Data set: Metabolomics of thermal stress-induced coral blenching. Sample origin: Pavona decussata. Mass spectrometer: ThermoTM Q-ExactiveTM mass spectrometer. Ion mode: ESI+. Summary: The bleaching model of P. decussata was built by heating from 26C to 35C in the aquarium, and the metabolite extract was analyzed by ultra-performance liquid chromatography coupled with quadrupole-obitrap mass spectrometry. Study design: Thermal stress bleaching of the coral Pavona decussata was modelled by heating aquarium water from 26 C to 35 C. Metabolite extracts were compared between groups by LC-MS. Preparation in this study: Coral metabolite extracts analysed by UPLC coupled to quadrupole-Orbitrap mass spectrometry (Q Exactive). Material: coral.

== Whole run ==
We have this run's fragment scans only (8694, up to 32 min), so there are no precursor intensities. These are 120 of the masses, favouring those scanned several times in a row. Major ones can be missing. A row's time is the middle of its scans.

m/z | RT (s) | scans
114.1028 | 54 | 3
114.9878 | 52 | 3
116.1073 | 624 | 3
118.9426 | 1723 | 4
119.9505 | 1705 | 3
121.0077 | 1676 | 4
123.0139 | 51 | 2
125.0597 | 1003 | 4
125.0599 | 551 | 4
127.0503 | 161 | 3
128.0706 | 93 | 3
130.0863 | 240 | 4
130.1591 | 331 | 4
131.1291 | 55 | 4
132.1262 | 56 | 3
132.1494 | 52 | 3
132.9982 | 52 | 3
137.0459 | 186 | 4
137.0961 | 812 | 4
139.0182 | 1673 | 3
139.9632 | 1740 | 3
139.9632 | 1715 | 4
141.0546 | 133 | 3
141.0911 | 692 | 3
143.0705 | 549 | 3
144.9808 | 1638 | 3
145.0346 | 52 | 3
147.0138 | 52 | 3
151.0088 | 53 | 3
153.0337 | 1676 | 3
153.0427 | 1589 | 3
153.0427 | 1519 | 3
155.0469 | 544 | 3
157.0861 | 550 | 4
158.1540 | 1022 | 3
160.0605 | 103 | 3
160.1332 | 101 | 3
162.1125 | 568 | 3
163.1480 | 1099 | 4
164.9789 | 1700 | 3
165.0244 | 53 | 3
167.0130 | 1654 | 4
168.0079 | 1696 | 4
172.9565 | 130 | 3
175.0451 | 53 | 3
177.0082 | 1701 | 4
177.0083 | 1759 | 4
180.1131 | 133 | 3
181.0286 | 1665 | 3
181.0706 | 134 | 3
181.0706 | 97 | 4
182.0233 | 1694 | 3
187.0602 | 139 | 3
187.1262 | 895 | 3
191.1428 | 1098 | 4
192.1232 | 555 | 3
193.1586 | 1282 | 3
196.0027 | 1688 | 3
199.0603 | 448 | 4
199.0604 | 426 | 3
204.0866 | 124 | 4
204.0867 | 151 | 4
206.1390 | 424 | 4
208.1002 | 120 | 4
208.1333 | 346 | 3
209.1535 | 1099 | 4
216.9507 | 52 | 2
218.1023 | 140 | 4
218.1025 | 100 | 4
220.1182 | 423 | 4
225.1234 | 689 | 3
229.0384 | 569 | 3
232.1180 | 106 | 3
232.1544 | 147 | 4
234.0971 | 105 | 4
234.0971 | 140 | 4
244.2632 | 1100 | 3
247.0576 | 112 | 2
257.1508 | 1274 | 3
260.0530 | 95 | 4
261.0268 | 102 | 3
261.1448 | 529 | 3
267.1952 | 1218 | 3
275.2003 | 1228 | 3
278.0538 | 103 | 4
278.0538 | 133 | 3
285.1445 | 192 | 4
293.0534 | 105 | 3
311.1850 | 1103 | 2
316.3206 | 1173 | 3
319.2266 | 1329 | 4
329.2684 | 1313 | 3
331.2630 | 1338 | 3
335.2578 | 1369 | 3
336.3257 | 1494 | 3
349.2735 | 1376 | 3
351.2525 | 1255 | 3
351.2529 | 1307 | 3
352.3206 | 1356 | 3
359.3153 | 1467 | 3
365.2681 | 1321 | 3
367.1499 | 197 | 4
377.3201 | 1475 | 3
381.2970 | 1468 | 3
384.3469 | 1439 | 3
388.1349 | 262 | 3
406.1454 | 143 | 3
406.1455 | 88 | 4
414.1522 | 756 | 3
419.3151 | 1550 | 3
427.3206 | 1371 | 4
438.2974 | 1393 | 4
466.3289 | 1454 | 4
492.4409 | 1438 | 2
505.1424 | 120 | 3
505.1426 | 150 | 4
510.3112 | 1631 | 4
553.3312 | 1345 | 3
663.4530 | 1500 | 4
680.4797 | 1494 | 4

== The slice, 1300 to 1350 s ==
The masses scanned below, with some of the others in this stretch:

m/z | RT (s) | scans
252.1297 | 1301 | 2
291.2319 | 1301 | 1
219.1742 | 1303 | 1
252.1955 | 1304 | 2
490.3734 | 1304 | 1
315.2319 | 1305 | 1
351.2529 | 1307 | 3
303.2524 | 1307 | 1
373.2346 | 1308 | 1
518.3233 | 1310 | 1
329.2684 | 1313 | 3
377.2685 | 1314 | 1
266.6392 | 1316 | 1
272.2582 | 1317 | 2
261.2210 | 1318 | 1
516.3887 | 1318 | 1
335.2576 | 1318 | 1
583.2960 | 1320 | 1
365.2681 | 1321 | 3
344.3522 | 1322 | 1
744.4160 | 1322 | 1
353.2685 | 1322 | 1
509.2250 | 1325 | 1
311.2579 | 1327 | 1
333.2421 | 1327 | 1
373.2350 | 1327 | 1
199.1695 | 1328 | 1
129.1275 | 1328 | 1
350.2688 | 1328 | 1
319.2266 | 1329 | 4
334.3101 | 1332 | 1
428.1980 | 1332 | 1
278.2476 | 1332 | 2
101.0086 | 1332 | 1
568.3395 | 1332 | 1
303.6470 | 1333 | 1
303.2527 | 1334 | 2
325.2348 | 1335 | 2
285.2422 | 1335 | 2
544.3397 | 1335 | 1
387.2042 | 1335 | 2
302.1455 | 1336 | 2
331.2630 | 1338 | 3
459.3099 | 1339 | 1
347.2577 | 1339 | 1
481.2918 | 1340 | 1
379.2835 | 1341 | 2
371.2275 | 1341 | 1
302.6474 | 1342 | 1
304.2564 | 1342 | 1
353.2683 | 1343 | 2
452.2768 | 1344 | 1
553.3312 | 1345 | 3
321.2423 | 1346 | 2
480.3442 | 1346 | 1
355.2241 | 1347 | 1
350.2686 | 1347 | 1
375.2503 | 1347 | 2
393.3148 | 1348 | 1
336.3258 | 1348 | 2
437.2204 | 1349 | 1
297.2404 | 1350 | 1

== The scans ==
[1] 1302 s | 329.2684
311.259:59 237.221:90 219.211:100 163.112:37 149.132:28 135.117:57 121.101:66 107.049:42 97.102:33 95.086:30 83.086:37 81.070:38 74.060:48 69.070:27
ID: C19H37O4+; most likely C19H36O4 as [M+H]+. No structure assigned.
Annotated peaks: 311.259 C19H35O3+; 237.221 C16H29O+; 219.211 C16H27+; 163.112 C11H15O+; 149.132 C11H17+; 135.117 C10H15+; 121.101 C9H13+; 107.049 C7H7O+; 97.102 C7H13+; 95.086 C7H11+; 83.086 C6H11+; 81.070 C6H9+; 69.070 C5H9+

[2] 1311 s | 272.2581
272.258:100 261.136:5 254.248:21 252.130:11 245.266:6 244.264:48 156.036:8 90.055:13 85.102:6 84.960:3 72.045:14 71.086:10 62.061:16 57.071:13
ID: C16H34NO2+; most likely C16H33NO2 as [M+H]+. No structure assigned.
Annotated peaks: 272.258 precursor; 254.248 C16H32NO+; 244.264 C15H34NO+; 90.055 C3H8NO2+; 85.102 C6H13+; 72.045 C3H6NO+; 71.086 C5H11+; 62.061 C2H8NO+; 57.071 C4H9+

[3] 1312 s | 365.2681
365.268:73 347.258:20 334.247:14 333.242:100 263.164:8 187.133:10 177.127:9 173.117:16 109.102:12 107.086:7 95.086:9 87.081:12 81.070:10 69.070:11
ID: Ion formula C22H37O4+; adduct and structure open.
Annotated peaks: 365.268 precursor; 347.258 C22H35O3+; 333.242 C21H33O3+; 263.164 C16H23O3+; 187.133 C10H19O3+; 177.127 C12H17O+; 173.117 C9H17O3+; 109.102 C8H13+; 107.086 C8H11+; 95.086 C7H11+; 87.081 C5H11O+; 81.070 C6H9+; 69.070 C5H9+

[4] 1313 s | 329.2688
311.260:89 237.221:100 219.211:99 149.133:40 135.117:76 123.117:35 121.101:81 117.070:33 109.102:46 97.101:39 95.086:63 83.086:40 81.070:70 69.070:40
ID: C19H37O4+; most likely C19H36O4 as [M+H]+. No structure assigned.
Annotated peaks: 311.260 C19H35O3+; 237.221 C16H29O+; 219.211 C16H27+; 149.133 C11H17+; 135.117 C10H15+; 123.117 C9H15+; 121.101 C9H13+; 117.070 C9H9+; 109.102 C8H13+; 97.101 C7H13+; 95.086 C7H11+; 83.086 C6H11+; 81.070 C6H9+; 69.070 C5H9+

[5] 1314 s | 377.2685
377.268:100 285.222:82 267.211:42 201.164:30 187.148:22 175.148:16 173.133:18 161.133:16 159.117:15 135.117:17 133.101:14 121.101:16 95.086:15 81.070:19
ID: Ion formula C23H37O4+; adduct and structure open.
Annotated peaks: 377.268 precursor; 285.222 C20H29O+; 267.211 C20H27+; 201.164 C15H21+; 187.148 C14H19+; 175.148 C13H19+; 173.133 C13H17+; 161.133 C12H17+; 159.117 C12H15+; 135.117 C10H15+; 133.101 C10H13+; 121.101 C9H13+; 95.086 C7H11+; 81.070 C6H9+

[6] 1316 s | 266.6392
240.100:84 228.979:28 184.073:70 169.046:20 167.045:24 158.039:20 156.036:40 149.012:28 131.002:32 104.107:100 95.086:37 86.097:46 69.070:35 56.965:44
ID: No confident formula. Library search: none.

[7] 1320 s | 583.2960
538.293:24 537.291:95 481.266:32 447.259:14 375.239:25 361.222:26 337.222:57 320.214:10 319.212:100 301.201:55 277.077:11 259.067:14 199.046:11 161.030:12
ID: Ion C26H47O14+; neutral C26H46O14, RDBE 4; structure open.
Annotated peaks: 537.291 C25H45O12+; 481.266 C22H41O11+; 447.259 C22H39O9+; 375.239 C19H35O7+; 361.222 C18H33O7+; 337.222 C16H33O7+; 319.212 C16H31O6+; 301.201 C16H29O5+; 277.077 C7H17O11+; 259.067 C7H15O10+; 199.046 C5H11O8+

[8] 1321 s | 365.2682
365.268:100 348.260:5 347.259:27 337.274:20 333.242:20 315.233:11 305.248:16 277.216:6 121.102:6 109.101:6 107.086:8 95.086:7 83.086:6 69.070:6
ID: Ion formula C22H37O4+; adduct and structure open.
Annotated peaks: 365.268 precursor; 347.259 C22H35O3+; 337.274 C21H37O3+; 333.242 C21H33O3+; 315.233 C21H31O2+; 305.248 C20H33O2+; 121.102 C9H13+; 109.101 C8H13+; 107.086 C8H11+; 95.086 C7H11+; 83.086 C6H11+; 69.070 C5H9+

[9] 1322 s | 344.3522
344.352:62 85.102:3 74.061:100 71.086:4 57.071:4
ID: C21H46NO2+; most likely C21H45NO2 as [M+H]+. No structure assigned.
Annotated peaks: 344.352 precursor; 74.061 C3H8NO+; 71.086 C5H11+; 57.071 C4H9+
Ranked candidates for C21H45NO2 [M+H]+: 1-amino-3-octadecoxypropan-2-ol, CCCCCCCCCCCCCCCCCCOCC(O)CN 11%; 2-amino-3-octadecoxypropan-1-ol, CCCCCCCCCCCCCCCCCCOCC(N)CO 4%; not listed 85%

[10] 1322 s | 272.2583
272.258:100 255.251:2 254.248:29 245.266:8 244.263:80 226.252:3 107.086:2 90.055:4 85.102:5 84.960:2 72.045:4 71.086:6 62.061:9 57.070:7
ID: C16H34NO2+; most likely C16H33NO2 as [M+H]+. No structure assigned.
Annotated peaks: 272.258 precursor; 254.248 C16H32NO+; 244.263 C15H34NO+; 90.055 C3H8NO2+; 85.102 C6H13+; 72.045 C3H6NO+; 71.086 C5H11+; 62.061 C2H8NO+; 57.070 C4H9+

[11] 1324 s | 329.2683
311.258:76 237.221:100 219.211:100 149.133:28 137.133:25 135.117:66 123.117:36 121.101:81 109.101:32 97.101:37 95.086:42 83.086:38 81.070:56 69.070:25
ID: Ion formula C19H37O4+; adduct and structure open.
Annotated peaks: 311.258 C19H35O3+; 237.221 C16H29O+; 219.211 C16H27+; 149.133 C11H17+; 137.133 C10H17+; 135.117 C10H15+; 123.117 C9H15+; 121.101 C9H13+; 109.101 C8H13+; 97.101 C7H13+; 95.086 C7H11+; 83.086 C6H11+; 81.070 C6H9+; 69.070 C5H9+

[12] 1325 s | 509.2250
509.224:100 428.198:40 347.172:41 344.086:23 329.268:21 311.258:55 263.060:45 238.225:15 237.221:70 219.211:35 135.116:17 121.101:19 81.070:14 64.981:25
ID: Losses from the precursor: C6H10O5 to 347.172. Fragments with one fitting formula: 135.116 C10H15+, 121.101 C9H13+, 81.070 C6H9+. No confident formula. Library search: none.

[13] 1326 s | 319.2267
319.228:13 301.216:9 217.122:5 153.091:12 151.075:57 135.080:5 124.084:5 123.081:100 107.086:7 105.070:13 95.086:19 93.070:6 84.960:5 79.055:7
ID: Ion formula C20H31O3+; adduct and structure open.
Annotated peaks: 319.228 precursor; 217.122 C14H17O2+; 153.091 C9H13O2+; 151.075 C9H11O2+; 135.080 C9H11O+; 123.081 C8H11O+; 107.086 C8H11+; 105.070 C8H9+; 95.086 C7H11+; 93.070 C7H9+; 79.055 C6H7+

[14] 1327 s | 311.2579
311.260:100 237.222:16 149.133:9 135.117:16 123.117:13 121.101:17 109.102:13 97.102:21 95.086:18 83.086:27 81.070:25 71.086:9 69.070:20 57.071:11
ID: Ion formula C19H35O3+; adduct and structure open.
Annotated peaks: 311.260 precursor; 237.222 C16H29O+; 149.133 C11H17+; 135.117 C10H15+; 123.117 C9H15+; 121.101 C9H13+; 109.102 C8H13+; 97.102 C7H13+; 95.086 C7H11+; 83.086 C6H11+; 81.070 C6H9+; 71.086 C5H11+; 69.070 C5H9+; 57.071 C4H9+

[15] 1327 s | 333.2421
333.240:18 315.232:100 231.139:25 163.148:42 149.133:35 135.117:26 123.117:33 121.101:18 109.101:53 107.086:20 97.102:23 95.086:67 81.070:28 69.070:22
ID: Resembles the [M+H-H2O]+ spectrum of FA 20:3 (m/z 289.2526); the precursor differs by +CO2. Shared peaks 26, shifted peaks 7. That gives C21H33O3+. Probably a carboxyl group added; the site is not known. The link is tentative.
Annotated peaks: 333.240 precursor; 315.232 C21H31O2+; 231.139 C15H19O2+; 163.148 C12H19+; 149.133 C11H17+; 135.117 C10H15+; 123.117 C9H15+; 121.101 C9H13+; 109.101 C8H13+; 107.086 C8H11+; 97.102 C7H13+; 95.086 C7H11+; 81.070 C6H9+; 69.070 C5H9+

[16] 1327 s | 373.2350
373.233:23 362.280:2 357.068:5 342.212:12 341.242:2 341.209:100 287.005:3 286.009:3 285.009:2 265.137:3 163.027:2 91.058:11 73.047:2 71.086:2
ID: C21H34NaO4+; most likely C21H34O4 as [M+Na]+. No structure assigned.
Annotated peaks: 373.233 precursor; 341.209 C20H30NaO3+

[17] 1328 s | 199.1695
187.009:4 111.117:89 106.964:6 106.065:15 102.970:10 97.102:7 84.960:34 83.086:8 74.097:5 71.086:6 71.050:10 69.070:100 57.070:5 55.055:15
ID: Ion formula C12H23O2+; adduct and structure open.
Annotated peaks: 111.117 C8H15+; 97.102 C7H13+; 83.086 C6H11+; 71.086 C5H11+; 71.050 C4H7O+; 69.070 C5H9+; 57.070 C4H9+; 55.055 C4H7+
Ranked candidates: CC(C)C(=O)OCC(C)(C)C(O)C(C)C as [M+H-H2O]+ 16%; (1-hydroxy-2,2,4-trimethylpentan-3-yl) 2-methylpropanoate, CC(C)C(=O)OC(C(C)C)C(C)(C)CO as [M+H-H2O]+ 7%; [(Z)-oct-5-enyl] 2-methylpropanoate, CCC=CCCCCOC(=O)C(C)C as [M+H]+ 4%; not listed 73%

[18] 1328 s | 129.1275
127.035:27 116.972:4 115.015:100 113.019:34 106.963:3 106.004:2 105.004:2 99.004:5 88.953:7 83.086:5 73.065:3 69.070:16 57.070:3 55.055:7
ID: C8H17O+; most likely C8H16O as [M+H]+. No structure assigned. Much of the strong signal is not assigned to this ion.

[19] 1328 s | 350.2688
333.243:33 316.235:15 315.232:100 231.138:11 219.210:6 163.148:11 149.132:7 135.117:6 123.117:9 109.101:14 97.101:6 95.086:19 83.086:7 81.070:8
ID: Ion formula C21H36NO3+; adduct and structure open.
Annotated peaks: 333.243 C21H33O3+; 315.232 C21H31O2+; 219.210 C16H27+; 163.148 C12H19+; 149.132 C11H17+; 135.117 C10H15+; 123.117 C9H15+; 109.101 C8H13+; 97.101 C7H13+; 95.086 C7H11+; 83.086 C6H11+; 81.070 C6H9+

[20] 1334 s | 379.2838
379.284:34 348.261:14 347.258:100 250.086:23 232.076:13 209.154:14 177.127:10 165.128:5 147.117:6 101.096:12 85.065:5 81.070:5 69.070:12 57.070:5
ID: Ion formula C23H39O4+; adduct and structure open.
Annotated peaks: 379.284 precursor; 347.258 C22H35O3+; 209.154 C13H21O2+; 177.127 C12H17O+; 165.128 C11H17O+; 147.117 C11H15+; 101.096 C6H13O+; 85.065 C5H9O+; 81.070 C6H9+; 69.070 C5H9+; 57.070 C4H9+

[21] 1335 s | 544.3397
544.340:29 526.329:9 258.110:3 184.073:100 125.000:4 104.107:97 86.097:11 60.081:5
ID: lysophosphatidylcholine; LPC 20:4; C28H50NO7P; [M+H]+.
Annotated peaks: 544.340 precursor; 526.329 C28H49NO6P+; 184.073 C5H15NO4P+; 104.107 C5H14NO+; 86.097 C5H12N+; 60.081 C3H10N+

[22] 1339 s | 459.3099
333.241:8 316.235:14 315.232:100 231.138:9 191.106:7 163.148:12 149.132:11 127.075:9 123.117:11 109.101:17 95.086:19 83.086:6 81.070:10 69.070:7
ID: Ion formula C28H43O5+; adduct and structure open. Class: Prenol lipids.
Annotated peaks: 315.232 C21H31O2+; 231.138 C15H19O2+; 191.106 C12H15O2+; 163.148 C12H19+; 149.132 C11H17+; 127.075 C7H11O2+; 123.117 C9H15+; 109.101 C8H13+; 95.086 C7H11+; 83.086 C6H11+; 81.070 C6H9+; 69.070 C5H9+

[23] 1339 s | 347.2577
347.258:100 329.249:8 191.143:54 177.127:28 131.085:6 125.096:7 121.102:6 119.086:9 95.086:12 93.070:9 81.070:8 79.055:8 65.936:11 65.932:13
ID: Ion formula C22H35O3+; adduct and structure open.
Annotated peaks: 347.258 precursor; 329.249 C22H33O2+; 191.143 C13H19O+; 177.127 C12H17O+; 131.085 C10H11+; 125.096 C8H13O+; 121.102 C9H13+; 119.086 C9H11+; 95.086 C7H11+; 93.070 C7H9+; 81.070 C6H9+; 79.055 C6H7+

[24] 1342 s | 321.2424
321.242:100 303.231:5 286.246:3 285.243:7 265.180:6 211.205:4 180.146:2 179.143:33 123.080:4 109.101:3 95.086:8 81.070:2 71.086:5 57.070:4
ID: Ion formula C20H33O3+; adduct and structure open.
Annotated peaks: 321.242 precursor; 265.180 C16H25O3+; 211.205 C14H27O+; 179.143 C12H19O+; 123.080 C8H11O+; 109.101 C8H13+; 95.086 C7H11+; 81.070 C6H9+; 71.086 C5H11+; 57.070 C4H9+

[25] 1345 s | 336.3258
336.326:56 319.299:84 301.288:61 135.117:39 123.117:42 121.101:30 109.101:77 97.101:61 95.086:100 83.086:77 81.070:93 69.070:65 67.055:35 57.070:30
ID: C22H42NO+; most likely C22H41NO as [M+H]+. No structure assigned.
Annotated peaks: 336.326 precursor; 319.299 C22H39O+; 301.288 C22H37+; 135.117 C10H15+; 123.117 C9H15+; 121.101 C9H13+; 109.101 C8H13+; 97.101 C7H13+; 95.086 C7H11+; 83.086 C6H11+; 81.070 C6H9+; 69.070 C5H9+; 67.055 C5H7+; 57.070 C4H9+

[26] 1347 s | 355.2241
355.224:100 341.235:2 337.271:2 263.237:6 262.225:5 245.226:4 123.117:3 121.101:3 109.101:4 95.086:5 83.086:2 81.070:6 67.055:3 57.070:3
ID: C21H32NaO3+; most likely C21H32O3 as [M+Na]+. No structure assigned. This ion alone may not settle the call.
Annotated peaks: 355.224 precursor; 263.237 C18H31O+; 245.226 C18H29+; 123.117 C9H15+; 121.101 C9H13+; 109.101 C8H13+; 95.086 C7H11+; 83.086 C6H11+; 81.070 C6H9+; 67.055 C5H7+; 57.070 C4H9+

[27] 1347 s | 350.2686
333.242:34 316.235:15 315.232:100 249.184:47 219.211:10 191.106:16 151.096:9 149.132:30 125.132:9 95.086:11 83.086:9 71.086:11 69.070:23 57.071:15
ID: Appears at about the same time as scan 26, and the two masses fit one molecule, C21H32O3, as [M+Na]+ there and [M+NH4]+ here. That would make the ion C21H36NO3+.
Annotated peaks: 333.242 C21H33O3+; 315.232 C21H31O2+; 249.184 C16H25O2+; 219.211 C16H27+; 149.132 C11H17+; 125.132 C9H17+; 95.086 C7H11+; 83.086 C6H11+; 71.086 C5H11+; 69.070 C5H9+; 57.071 C4H9+
Ranked candidates for C21H32O3 [M+NH4]+: Demethylincisterol A3, CC(C)C(C)C=CC(C)C1CCC2C3=CC(=O)OC3(O)CCC21C 19%; Camphosterol A, CC(C=CC(C)C1CCC2C3=CC(=O)OC3CCC21C)C(C)CO 15%; Fusariumin C, CCC(C)C(C)C=CC(C)C1CCC2=C(C(=O)O)C(=O)CCC21C 7%; not listed 59%

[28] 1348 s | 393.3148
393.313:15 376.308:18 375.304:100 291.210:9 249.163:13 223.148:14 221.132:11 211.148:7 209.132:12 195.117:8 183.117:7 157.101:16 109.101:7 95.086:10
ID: Tentative composition C28H41O+.
Annotated peaks: 393.313 precursor; 375.304 C28H39+; 291.210 C22H27+; 249.163 C19H21+; 223.148 C17H19+; 221.132 C17H17+; 211.148 C16H19+; 209.132 C16H17+; 195.117 C15H15+; 183.117 C14H15+; 157.101 C12H13+; 109.101 C8H13+; 95.086 C7H11+

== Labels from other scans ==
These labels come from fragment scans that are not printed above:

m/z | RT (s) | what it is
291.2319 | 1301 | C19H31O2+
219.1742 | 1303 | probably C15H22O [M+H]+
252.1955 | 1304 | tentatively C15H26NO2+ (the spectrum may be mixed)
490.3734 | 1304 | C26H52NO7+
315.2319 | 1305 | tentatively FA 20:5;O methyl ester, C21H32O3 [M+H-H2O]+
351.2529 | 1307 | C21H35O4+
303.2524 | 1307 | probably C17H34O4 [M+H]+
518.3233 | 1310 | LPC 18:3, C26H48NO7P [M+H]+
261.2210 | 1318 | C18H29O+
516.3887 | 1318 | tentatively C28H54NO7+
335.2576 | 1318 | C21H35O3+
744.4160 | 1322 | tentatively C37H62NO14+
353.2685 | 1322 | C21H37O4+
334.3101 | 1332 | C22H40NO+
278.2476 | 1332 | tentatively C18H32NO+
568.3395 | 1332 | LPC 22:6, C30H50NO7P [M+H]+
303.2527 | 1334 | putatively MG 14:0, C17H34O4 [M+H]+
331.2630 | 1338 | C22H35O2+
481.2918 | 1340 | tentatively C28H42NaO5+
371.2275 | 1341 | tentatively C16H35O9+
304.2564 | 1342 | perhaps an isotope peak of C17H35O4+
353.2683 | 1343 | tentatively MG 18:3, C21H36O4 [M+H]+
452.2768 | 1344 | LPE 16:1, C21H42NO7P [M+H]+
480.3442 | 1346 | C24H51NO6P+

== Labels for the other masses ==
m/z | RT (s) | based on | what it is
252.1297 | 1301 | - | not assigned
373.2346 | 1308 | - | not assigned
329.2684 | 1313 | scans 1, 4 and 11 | probably C19H36O4 [M+H]+
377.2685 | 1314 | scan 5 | C23H37O4+
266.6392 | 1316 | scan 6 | not assigned
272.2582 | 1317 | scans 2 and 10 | probably C16H33NO2 [M+H]+
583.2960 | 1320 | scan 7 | C26H47O14+
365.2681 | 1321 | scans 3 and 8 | C22H37O4+
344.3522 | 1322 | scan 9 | probably C21H45NO2 [M+H]+
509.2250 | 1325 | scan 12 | not assigned
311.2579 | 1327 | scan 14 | C19H35O3+
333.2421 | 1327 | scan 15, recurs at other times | C21H33O3+ (perhaps background, or a peak's tail)
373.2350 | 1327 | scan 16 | probably C21H34O4 [M+Na]+
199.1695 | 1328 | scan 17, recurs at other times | C12H23O2+ (perhaps background, or a peak's tail)
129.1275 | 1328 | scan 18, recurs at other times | probably C8H16O [M+H]+ (the spectrum may be mixed) (perhaps background, or a peak's tail)
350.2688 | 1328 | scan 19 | C21H36NO3+
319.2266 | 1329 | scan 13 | C20H31O3+
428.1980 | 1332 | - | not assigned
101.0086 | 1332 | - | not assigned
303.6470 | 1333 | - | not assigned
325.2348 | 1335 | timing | probably [M+Na]+ of the molecule that gives 303.2527 (putatively MG 14:0)
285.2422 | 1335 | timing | probably [M+H-H2O]+ of the molecule that gives 303.2527 (putatively MG 14:0)
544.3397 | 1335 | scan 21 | LPC 20:4, C28H50NO7P [M+H]+
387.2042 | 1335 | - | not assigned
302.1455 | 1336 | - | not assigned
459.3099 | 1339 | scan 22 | C28H43O5+
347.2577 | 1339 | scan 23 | C22H35O3+
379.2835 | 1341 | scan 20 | C23H39O4+
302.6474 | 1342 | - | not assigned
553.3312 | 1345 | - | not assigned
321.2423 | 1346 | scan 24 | C20H33O3+
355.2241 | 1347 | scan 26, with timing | probably [M+Na]+ of the molecule that gives 350.2686 (C21H32O3)
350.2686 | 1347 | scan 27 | probably C21H32O3 [M+NH4]+
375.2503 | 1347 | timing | probably [M+Na]+ of the molecule that gives 353.2683 (tentatively MG 18:3)
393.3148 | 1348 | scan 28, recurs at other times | tentatively C28H41O+ (perhaps background, or a peak's tail)
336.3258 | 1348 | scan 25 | probably C22H41NO [M+H]+
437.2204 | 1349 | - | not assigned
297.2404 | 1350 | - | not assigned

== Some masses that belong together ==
- At 1334 s, 3 masses probably come from one molecule, putatively MG 14:0 (C17H34O4): 303.2527 [M+H]+, 325.2348 [M+Na]+ and 285.2422 [M+H-H2O]+.
- At 1343 s, 2 masses probably come from one molecule, tentatively MG 18:3 (C21H36O4): 353.2683 [M+H]+ and 375.2503 [M+Na]+.
- At 1347 s, 2 masses probably come from one molecule, C21H32O3: 350.2686 [M+NH4]+ and 355.2241 [M+Na]+.